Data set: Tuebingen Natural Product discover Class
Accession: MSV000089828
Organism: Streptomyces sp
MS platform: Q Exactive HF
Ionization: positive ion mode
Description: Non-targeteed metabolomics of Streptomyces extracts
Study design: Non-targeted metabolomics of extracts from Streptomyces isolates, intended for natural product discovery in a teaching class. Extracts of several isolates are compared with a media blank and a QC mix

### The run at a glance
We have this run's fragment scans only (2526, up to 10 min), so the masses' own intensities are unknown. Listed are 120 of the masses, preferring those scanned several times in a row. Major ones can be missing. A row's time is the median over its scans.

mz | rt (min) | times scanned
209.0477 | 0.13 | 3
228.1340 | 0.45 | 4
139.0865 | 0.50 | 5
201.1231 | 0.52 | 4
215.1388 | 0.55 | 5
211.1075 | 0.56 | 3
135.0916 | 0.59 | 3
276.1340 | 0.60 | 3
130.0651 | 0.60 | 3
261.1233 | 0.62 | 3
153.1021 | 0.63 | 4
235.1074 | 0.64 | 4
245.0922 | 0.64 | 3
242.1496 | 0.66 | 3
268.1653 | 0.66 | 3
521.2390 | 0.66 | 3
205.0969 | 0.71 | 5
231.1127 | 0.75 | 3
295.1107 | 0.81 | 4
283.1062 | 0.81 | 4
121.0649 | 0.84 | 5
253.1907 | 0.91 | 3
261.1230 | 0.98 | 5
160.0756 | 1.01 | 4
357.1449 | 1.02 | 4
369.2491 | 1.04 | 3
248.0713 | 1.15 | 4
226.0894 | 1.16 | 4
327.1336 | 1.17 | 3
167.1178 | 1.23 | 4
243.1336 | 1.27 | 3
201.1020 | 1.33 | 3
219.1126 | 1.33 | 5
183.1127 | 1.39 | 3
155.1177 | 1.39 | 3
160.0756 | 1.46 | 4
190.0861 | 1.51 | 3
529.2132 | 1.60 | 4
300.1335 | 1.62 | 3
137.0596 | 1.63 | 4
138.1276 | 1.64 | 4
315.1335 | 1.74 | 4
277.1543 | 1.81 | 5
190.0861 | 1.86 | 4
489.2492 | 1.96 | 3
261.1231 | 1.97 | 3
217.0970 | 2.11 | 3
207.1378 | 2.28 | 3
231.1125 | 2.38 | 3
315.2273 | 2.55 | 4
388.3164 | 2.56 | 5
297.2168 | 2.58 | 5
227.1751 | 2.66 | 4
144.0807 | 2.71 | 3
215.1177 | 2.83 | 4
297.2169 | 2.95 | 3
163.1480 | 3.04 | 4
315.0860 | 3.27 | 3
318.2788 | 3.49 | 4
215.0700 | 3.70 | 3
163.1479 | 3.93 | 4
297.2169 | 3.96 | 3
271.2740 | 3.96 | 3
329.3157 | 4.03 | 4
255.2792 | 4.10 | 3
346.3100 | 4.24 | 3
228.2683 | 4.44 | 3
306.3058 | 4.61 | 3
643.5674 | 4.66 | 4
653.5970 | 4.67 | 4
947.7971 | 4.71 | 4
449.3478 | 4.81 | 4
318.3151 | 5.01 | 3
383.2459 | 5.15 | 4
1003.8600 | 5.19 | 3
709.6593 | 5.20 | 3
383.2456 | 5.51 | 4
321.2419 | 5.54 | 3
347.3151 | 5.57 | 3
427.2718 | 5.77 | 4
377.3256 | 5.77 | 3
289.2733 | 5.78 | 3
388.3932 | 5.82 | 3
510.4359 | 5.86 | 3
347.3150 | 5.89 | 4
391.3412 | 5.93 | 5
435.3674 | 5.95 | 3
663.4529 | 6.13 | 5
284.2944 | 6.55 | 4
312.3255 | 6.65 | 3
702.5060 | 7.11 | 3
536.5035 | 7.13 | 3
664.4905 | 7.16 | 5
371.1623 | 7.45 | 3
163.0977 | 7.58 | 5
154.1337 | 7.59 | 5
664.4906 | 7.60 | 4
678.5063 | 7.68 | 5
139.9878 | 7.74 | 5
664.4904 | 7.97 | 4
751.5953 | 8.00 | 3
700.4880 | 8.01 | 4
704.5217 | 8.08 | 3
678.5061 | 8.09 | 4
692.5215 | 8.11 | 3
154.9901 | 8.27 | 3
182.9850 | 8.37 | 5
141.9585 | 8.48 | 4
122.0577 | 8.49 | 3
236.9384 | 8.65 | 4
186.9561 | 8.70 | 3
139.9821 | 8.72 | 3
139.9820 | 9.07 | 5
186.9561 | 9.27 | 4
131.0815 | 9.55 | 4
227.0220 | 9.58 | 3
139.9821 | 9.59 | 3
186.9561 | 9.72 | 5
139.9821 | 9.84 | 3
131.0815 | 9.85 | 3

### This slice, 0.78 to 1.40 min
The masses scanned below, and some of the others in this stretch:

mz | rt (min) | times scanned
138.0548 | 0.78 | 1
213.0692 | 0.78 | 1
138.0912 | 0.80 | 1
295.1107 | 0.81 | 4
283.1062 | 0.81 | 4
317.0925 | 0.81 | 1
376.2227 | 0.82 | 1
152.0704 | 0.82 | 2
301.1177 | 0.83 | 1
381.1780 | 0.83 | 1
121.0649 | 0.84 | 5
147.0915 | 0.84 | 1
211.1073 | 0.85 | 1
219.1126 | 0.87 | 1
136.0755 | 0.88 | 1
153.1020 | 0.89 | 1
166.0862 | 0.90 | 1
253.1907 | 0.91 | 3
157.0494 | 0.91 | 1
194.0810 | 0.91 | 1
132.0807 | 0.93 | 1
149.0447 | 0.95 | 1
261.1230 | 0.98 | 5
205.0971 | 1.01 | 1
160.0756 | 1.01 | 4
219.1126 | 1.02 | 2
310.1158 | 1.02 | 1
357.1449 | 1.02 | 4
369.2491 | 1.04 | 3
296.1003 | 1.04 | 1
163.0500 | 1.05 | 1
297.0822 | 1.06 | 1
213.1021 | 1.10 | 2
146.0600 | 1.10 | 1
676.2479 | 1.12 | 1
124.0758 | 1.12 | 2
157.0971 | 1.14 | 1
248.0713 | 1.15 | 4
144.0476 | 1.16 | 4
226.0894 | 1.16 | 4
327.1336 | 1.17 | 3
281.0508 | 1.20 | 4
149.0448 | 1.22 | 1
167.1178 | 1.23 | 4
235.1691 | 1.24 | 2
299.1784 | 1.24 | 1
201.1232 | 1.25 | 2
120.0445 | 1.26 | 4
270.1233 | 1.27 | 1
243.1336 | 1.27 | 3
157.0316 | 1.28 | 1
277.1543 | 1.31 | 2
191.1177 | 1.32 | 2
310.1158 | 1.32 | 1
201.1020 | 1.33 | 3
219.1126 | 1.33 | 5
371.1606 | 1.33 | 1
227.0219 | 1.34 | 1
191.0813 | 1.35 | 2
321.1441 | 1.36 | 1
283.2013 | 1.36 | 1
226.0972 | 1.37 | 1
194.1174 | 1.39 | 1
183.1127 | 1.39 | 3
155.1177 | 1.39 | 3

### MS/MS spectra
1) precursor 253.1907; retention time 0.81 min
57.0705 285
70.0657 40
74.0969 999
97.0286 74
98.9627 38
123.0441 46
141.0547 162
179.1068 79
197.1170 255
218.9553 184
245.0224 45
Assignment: By mass alone: 97.0286 C5H5O2+, 74.0969 C4H12N+. Tentative formulas, best first: C14H25N2O2+, score 0.34. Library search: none.

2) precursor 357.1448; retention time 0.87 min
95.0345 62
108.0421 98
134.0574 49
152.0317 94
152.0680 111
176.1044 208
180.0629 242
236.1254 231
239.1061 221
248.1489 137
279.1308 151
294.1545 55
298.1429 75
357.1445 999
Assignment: No formula scored well. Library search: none.

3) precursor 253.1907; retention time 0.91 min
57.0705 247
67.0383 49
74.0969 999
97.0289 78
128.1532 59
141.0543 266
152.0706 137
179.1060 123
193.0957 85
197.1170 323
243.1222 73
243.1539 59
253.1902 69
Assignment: By mass alone: 152.0706 C8H10NO2+, 97.0289 C5H5O2+, 74.0969 C4H12N+. No formula scored well. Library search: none.

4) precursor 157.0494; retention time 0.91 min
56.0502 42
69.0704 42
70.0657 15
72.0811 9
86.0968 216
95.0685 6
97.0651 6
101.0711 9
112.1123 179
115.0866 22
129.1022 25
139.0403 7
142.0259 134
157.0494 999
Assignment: No formula scored well. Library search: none.

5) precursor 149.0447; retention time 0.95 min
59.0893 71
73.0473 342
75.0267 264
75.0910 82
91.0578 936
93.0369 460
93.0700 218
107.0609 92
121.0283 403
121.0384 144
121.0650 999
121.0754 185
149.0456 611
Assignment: No formula scored well. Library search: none.

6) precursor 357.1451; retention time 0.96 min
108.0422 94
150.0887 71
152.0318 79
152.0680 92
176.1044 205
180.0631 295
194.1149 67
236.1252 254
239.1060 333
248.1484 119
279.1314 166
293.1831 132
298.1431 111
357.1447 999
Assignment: Tentative formulas, best first: C14H26N2NaO5S+, score 0.08. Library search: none.

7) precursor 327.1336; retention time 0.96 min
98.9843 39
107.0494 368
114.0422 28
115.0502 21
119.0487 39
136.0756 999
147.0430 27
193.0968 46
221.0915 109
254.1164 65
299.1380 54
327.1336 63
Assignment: [M+H]+ of C18H18N2O4; probably O=C1NC(Cc2ccc(O)cc2)C(=O)NC1Cc1ccc(O)cc1 or a near isomer. Estimated probability 0.78.
Fragment ions:
327.1336 = C18H19N2O4+ precursor
221.0915 = C11H13N2O3+
193.0968 = C10H13N2O2+
136.0756 = C8H10NO+
107.0494 = C7H7O+

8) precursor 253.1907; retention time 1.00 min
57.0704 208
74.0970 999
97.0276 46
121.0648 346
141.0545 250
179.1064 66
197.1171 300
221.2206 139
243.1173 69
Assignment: By mass alone: 121.0648 C8H9O+. No formula scored well. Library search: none.

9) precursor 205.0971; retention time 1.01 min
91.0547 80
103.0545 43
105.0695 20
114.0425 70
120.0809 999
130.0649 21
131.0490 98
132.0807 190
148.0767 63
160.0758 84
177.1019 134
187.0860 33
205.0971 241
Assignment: Tentatively O=C1CNC(=O)C(Cc2ccccc2)N1 or a related isomer (C11H12N2O2, [M+H]+). Estimated probability 0.58.
Fragment ions:
205.0971 = C11H13N2O2+ precursor
177.1019 = C10H13N2O+ loss of CO
160.0758 = C10H10NO+ loss of CH3NO
148.0767 = C9H10NO+ loss of C2H3NO
132.0807 = C9H10N+ loss of C2H3NO2
131.0490 = C9H7O+ loss of C2H6N2O
120.0809 = C8H10N+ loss of C3H3NO2
103.0545 = C8H7+
91.0547 = C7H7+

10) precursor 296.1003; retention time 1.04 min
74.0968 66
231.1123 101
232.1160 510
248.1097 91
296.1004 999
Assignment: The ion is C14H15N3NaO3+. This ion alone may not settle the call.

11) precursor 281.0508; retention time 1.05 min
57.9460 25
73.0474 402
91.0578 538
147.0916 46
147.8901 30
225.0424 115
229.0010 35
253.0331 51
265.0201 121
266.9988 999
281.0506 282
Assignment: Reads as siloxane background ion. Estimated probability 0.95.

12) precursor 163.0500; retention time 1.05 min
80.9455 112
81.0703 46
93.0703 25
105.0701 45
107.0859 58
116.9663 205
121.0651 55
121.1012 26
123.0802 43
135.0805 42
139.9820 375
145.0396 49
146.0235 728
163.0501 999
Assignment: [M+H]+ of C8H6N2O2; best candidate, uncertain: Benzoyleneurea, Oc1nc(O)c2ccccc2n1. Estimated probability 0.66. Class: Diazanaphthalenes.
Fragment ions:
163.0501 = C8H7N2O2+ precursor
145.0396 = C8H5N2O+ loss of H2O
Chance of each structure for C8H6N2O2 [M+H]+:
Benzoyleneurea, Oc1nc(O)c2ccccc2n1 (0.66)
other (0.34)

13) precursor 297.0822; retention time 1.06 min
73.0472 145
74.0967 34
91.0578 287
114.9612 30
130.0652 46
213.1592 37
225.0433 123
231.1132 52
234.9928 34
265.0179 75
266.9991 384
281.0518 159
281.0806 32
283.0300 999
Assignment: Reads as iron adduct ion (FeC10H25O4S+). Estimated probability 0.68.

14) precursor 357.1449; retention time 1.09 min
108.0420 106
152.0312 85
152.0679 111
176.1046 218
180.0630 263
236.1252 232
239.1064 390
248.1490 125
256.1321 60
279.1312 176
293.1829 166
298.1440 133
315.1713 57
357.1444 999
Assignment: Tentative formulas, best first: C14H26N2NaO5S+, score 0.08. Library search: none.

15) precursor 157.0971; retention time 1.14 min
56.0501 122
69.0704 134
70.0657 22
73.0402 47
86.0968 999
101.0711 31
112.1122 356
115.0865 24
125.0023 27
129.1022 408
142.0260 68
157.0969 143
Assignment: Likely formula C7H12N2O2 ([M+H]+, ion C7H13N2O2+). Estimated probability 0.71.
Fragment ions:
157.0969 = C7H13N2O2+ precursor
129.1022 = C6H13N2O+ loss of CO
86.0968 = C5H12N+ loss of C2HNO2
73.0402 = C2H5N2O+ loss of C5H8O
69.0704 = C5H9+ loss of C2H4N2O2
56.0501 = C3H6N+
Chance of each structure:
5-isobutylhydantoin, CC(C)CC1NC(=O)NC1=O as [M+H]+ (0.13)
5-butan-2-ylimidazolidine-2,4-dione, CCC(C)C1NC(=O)NC1=O as [M+H]+ (0.05)
CC(C)CC(NC(N)=O)C(=O)O as [M+H-H2O]+ (0.04)
other (0.78)

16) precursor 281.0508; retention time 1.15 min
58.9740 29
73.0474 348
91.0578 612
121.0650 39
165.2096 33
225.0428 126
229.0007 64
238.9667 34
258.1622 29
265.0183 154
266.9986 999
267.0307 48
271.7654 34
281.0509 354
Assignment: Reads as siloxane background ion. Estimated probability 0.95.

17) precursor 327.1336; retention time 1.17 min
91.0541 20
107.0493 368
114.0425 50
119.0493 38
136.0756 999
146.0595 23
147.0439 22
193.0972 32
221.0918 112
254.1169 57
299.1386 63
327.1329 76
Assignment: [M+H]+ of C18H18N2O4; probably O=C1NC(Cc2ccc(O)cc2)C(=O)NC1Cc1ccc(O)cc1 or a near isomer. Estimated probability 0.79.
Fragment ions:
327.1329 = C18H19N2O4+ precursor
299.1386 = C17H19N2O3+ loss of CO
254.1169 = C16H16NO2+ loss of C2H3NO2
221.0918 = C11H13N2O3+
136.0756 = C8H10NO+
107.0493 = C7H7O+

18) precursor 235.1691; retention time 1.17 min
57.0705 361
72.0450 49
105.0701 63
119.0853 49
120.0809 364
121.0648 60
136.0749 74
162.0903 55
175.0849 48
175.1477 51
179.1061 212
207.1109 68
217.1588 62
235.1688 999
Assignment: Precursor loses H2O to 217.1588, C4H8 to 179.1061, C2H4O2 to 175.1477. By mass alone: 121.0648 C8H9O+, 119.0853 C9H11+, 105.0701 C8H9+. No formula scored well. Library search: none.

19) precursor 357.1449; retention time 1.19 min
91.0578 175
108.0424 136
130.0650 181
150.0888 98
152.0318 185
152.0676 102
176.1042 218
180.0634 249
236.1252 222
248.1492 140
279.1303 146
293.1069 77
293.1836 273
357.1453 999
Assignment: By mass alone: 130.0650 C9H8N+. Often a marker: 130.0650 (indole methylene); isomers are possible. Tentative formulas, best first: C14H26N2NaO5S+, score 0.08. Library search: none.

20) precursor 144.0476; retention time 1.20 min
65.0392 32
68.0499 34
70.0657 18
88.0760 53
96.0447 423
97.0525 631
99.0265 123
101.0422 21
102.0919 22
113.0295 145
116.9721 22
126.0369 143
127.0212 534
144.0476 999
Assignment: The ion is C6H10NOS+. Estimated probability 1.00.
Fragment ions:
144.0476 = C6H10NOS+ precursor
127.0212 = C6H7OS+ loss of NH3
126.0369 = C6H8NS+ loss of H2O
99.0265 = C5H7S+ loss of CH3NO
96.0447 = C5H6NO+ loss of CH4S
68.0499 = C4H6N+ loss of C2H4OS
65.0392 = C5H5+ loss of CH5NOS

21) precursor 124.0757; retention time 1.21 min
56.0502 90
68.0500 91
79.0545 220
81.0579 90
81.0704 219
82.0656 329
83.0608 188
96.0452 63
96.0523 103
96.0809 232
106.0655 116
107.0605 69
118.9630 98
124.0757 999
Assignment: The ion is C7H10NO+. Estimated probability 0.99.
Fragment ions:
124.0757 = C7H10NO+ precursor
106.0655 = C7H8N+ loss of H2O
96.0809 = C6H10N+ loss of CO
96.0452 = C5H6NO+ loss of C2H4
82.0656 = C5H8N+ loss of C2H2O
81.0704 = C6H9+ loss of HNCO
79.0545 = C6H7+ loss of CH3NO
68.0500 = C4H6N+ loss of C3H4O
56.0502 = C3H6N+ loss of C4H4O

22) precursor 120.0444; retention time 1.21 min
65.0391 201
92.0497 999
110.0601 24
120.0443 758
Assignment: C7H7NO2, seen as [M+H-H2O]+; assigned to 2-Aminobenzoic acid, Nc1ccccc1C(=O)O. Estimated probability 0.94.
Fragment ions:
120.0443 = C7H6NO+ precursor
92.0497 = C6H6N+ loss of CO
65.0391 = C5H5+ loss of C2HNO
Chance of each structure for C7H7NO2 [M+H-H2O]+:
2-Aminobenzoic acid, Nc1ccccc1C(=O)O (0.94)
other (0.06)

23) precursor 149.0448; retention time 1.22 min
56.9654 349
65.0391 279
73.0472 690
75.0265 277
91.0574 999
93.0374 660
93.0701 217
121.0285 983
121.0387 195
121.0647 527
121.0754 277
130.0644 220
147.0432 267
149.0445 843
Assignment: No formula scored well. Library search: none.

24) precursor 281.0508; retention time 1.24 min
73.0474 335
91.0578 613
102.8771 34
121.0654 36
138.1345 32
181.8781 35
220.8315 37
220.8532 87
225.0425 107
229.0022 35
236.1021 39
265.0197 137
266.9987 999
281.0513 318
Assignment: Reads as siloxane background ion. Estimated probability 0.95.

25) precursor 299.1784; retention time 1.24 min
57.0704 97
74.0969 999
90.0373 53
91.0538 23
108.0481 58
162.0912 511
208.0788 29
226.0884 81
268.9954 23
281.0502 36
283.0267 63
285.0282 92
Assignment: Likely formula C15H26N2O2S ([M+H]+, ion C15H27N2O2S+). Estimated probability 0.76.
Fragment ions:
162.0912 = C10H12NO+
108.0481 = C3H10NOS+
90.0373 = C3H8NS+
74.0969 = C4H12N+
57.0704 = C4H9+

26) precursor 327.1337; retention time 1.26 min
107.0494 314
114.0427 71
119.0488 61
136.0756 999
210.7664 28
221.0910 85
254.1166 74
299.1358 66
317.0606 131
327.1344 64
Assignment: [M+H]+ of C18H18N2O4; probably O=C1NC(Cc2ccc(O)cc2)C(=O)NC1Cc1ccc(O)cc1 or a near isomer. Estimated probability 0.78.
Fragment ions:
327.1344 = C18H19N2O4+ precursor
136.0756 = C8H10NO+
119.0488 = C8H7O+
107.0494 = C7H7O+

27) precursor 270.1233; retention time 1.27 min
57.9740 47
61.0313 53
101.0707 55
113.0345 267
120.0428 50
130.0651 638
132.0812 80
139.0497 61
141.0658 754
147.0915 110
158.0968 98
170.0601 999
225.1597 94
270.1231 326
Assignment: Ion formula probably C15H16N3O2+. Estimated probability 0.79.
Fragment ions:
270.1231 = C15H16N3O2+ precursor
170.0601 = C11H8NO+
158.0968 = C11H12N+
147.0915 = C9H11N2+
141.0658 = C6H9N2O2+
139.0497 = C6H7N2O2+
132.0812 = C9H10N+
130.0651 = C9H8N+
113.0345 = C4H5N2O2+
101.0707 = C4H9N2O+

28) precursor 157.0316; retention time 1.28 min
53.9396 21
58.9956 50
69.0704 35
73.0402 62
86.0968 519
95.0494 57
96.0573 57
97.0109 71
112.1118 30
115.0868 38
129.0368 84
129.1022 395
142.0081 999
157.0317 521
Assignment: By mass alone: 95.0494 C6H7O+. No formula scored well. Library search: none.

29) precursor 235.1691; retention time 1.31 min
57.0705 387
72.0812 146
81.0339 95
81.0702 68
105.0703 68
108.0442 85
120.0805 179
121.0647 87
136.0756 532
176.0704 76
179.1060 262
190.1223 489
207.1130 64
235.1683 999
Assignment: Precursor loses C4H8 to 179.1060. By mass alone: 121.0647 C8H9O+, 105.0703 C8H9+, 81.0702 C6H9+, 81.0339 C5H5O+, 72.0812 C4H10N+. No formula scored well. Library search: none.

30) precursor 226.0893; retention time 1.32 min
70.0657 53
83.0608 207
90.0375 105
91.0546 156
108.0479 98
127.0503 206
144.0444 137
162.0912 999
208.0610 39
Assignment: Likely formula C11H15NO2S ([M+H]+, ion C11H16NO2S+). Estimated probability 0.90.
Fragment ions:
162.0912 = C10H12NO+ loss of CH4OS
144.0444 = C9H6NO+
108.0479 = C3H10NOS+
91.0546 = C7H7+
90.0375 = C3H8NS+
70.0657 = C4H8N+
Chance of each structure for C11H15NO2S [M+H]+:
CS(=O)CCNC(=O)Cc1ccccc1 (in silico) (0.20)
other (0.80)

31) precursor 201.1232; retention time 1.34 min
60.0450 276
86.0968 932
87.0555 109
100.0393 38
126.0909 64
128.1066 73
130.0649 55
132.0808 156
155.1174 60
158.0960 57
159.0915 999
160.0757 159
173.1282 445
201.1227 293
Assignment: The ion is C9H17N2O3+. Estimated probability 1.00.
Fragment ions:
201.1227 = C9H17N2O3+ precursor
173.1282 = C8H17N2O2+ loss of CO
155.1174 = C8H15N2O+ loss of CH2O2
130.0649 = C9H8N+
128.1066 = C7H14NO+ loss of C2H3NO2
126.0909 = C7H12NO+ loss of C2H5NO2
87.0555 = C3H7N2O+
86.0968 = C5H12N+
60.0450 = C2H6NO+
Chance of each structure:
Serylleucine, CC(C)CC(NC(=O)C(N)CO)C(=O)O as [M+H-H2O]+ (0.09)
CC(C)CC1N=C(O)C(CO)N=C1O as [M+H]+ (0.06)
other (0.85)

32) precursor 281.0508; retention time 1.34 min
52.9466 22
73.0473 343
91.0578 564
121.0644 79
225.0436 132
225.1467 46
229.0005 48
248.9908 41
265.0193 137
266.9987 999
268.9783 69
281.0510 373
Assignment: Reads as siloxane background ion. Estimated probability 0.95.

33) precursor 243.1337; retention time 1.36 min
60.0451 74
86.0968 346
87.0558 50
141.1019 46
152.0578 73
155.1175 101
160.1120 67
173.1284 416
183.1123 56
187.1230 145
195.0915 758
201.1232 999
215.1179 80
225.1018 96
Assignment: The ion is C11H19N2O4+. Estimated probability 0.99.
Fragment ions:
201.1232 = C9H17N2O3+ loss of C2H2O
183.1123 = C9H15N2O2+ loss of C2H4O2
173.1284 = C8H17N2O2+ loss of C3H2O2
155.1175 = C8H15N2O+ loss of C3H4O3
141.1019 = C7H13N2O+
87.0558 = C3H7N2O+
86.0968 = C5H12N+
60.0451 = C2H6NO+

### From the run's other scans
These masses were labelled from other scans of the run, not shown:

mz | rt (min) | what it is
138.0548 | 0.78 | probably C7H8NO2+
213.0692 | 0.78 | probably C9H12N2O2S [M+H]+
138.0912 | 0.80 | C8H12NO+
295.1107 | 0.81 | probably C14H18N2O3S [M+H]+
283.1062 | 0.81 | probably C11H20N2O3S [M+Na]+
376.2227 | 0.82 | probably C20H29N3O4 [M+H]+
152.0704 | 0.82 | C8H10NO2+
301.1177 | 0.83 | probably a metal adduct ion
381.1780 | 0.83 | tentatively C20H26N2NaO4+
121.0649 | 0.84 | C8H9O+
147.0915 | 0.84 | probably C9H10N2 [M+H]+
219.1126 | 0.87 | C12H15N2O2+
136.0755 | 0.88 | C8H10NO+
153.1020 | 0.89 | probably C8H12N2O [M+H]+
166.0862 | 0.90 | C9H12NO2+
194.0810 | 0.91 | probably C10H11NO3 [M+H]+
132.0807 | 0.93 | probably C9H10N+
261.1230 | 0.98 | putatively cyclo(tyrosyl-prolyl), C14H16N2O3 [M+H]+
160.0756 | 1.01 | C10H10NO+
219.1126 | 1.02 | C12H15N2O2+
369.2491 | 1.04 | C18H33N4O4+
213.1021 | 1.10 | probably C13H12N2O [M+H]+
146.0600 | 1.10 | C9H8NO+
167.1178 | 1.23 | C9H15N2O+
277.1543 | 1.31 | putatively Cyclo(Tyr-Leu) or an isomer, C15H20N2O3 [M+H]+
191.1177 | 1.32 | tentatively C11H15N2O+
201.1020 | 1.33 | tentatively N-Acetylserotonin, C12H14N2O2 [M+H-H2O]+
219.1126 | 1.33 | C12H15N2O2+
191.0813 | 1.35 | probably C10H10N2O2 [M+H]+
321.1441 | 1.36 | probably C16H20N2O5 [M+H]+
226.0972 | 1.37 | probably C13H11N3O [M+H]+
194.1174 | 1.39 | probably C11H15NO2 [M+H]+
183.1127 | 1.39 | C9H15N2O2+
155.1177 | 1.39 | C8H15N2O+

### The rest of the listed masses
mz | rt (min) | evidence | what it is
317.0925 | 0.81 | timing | probably [M+Na]+ of the molecule that gives 295.1107 (C14H18N2O3S)
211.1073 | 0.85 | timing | probably [M+NH4]+ of the molecule that gives 194.0810 (C10H11NO3)
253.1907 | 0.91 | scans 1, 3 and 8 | unlabelled
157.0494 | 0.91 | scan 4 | unlabelled
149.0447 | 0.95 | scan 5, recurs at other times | unlabelled (perhaps background, or a peak's tail)
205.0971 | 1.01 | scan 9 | tentatively O=C1CNC(=O)C(Cc2ccccc2)N1 or an isomer, C11H12N2O2 [M+H]+
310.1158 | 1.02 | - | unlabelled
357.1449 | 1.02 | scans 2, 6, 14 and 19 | unlabelled
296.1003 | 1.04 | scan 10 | probably C14H15N3NaO3+
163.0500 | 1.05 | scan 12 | tentatively Benzoyleneurea, C8H6N2O2 [M+H]+
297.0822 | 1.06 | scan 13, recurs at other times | probably an iron adduct ion (perhaps background, or a peak's tail)
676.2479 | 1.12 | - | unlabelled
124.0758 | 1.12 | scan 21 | C7H10NO+
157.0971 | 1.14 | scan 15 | probably C7H12N2O2 [M+H]+
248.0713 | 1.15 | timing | probably [M+Na]+ of the molecule that gives 226.0894 (C11H15NO2S)
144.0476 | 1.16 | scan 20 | C6H10NOS+
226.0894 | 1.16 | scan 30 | probably C11H15NO2S [M+H]+
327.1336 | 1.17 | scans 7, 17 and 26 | likely O=C1NC(Cc2ccc(O)cc2)C(=O)NC1Cc1ccc(O)cc1 or an isomer, C18H18N2O4 [M+H]+
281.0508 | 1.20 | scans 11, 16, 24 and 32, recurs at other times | probably a siloxane background ion (perhaps background, or a peak's tail)
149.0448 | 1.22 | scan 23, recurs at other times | unlabelled (perhaps background, or a peak's tail)
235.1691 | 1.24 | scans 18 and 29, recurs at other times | unlabelled (perhaps background, or a peak's tail)
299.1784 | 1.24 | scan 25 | probably C15H26N2O2S [M+H]+
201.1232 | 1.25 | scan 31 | C9H17N2O3+
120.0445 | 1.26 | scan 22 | 2-Aminobenzoic acid, C7H7NO2 [M+H-H2O]+
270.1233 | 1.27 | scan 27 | tentatively C15H16N3O2+
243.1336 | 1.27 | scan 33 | C11H19N2O4+
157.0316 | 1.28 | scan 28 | unlabelled
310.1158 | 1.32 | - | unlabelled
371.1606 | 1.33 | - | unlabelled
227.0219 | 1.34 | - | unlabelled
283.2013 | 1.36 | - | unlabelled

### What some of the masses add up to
- At 0.81 min, 2 masses probably come from one molecule, C14H18N2O3S: 295.1107 [M+H]+ and 317.0925 [M+Na]+.
- At 0.91 min, 2 masses probably come from one molecule, C10H11NO3: 194.0810 [M+H]+ and 211.1073 [M+NH4]+.
- At 1.16 min, 2 masses probably come from one molecule, C11H15NO2S: 226.0894 [M+H]+ and 248.0713 [M+Na]+.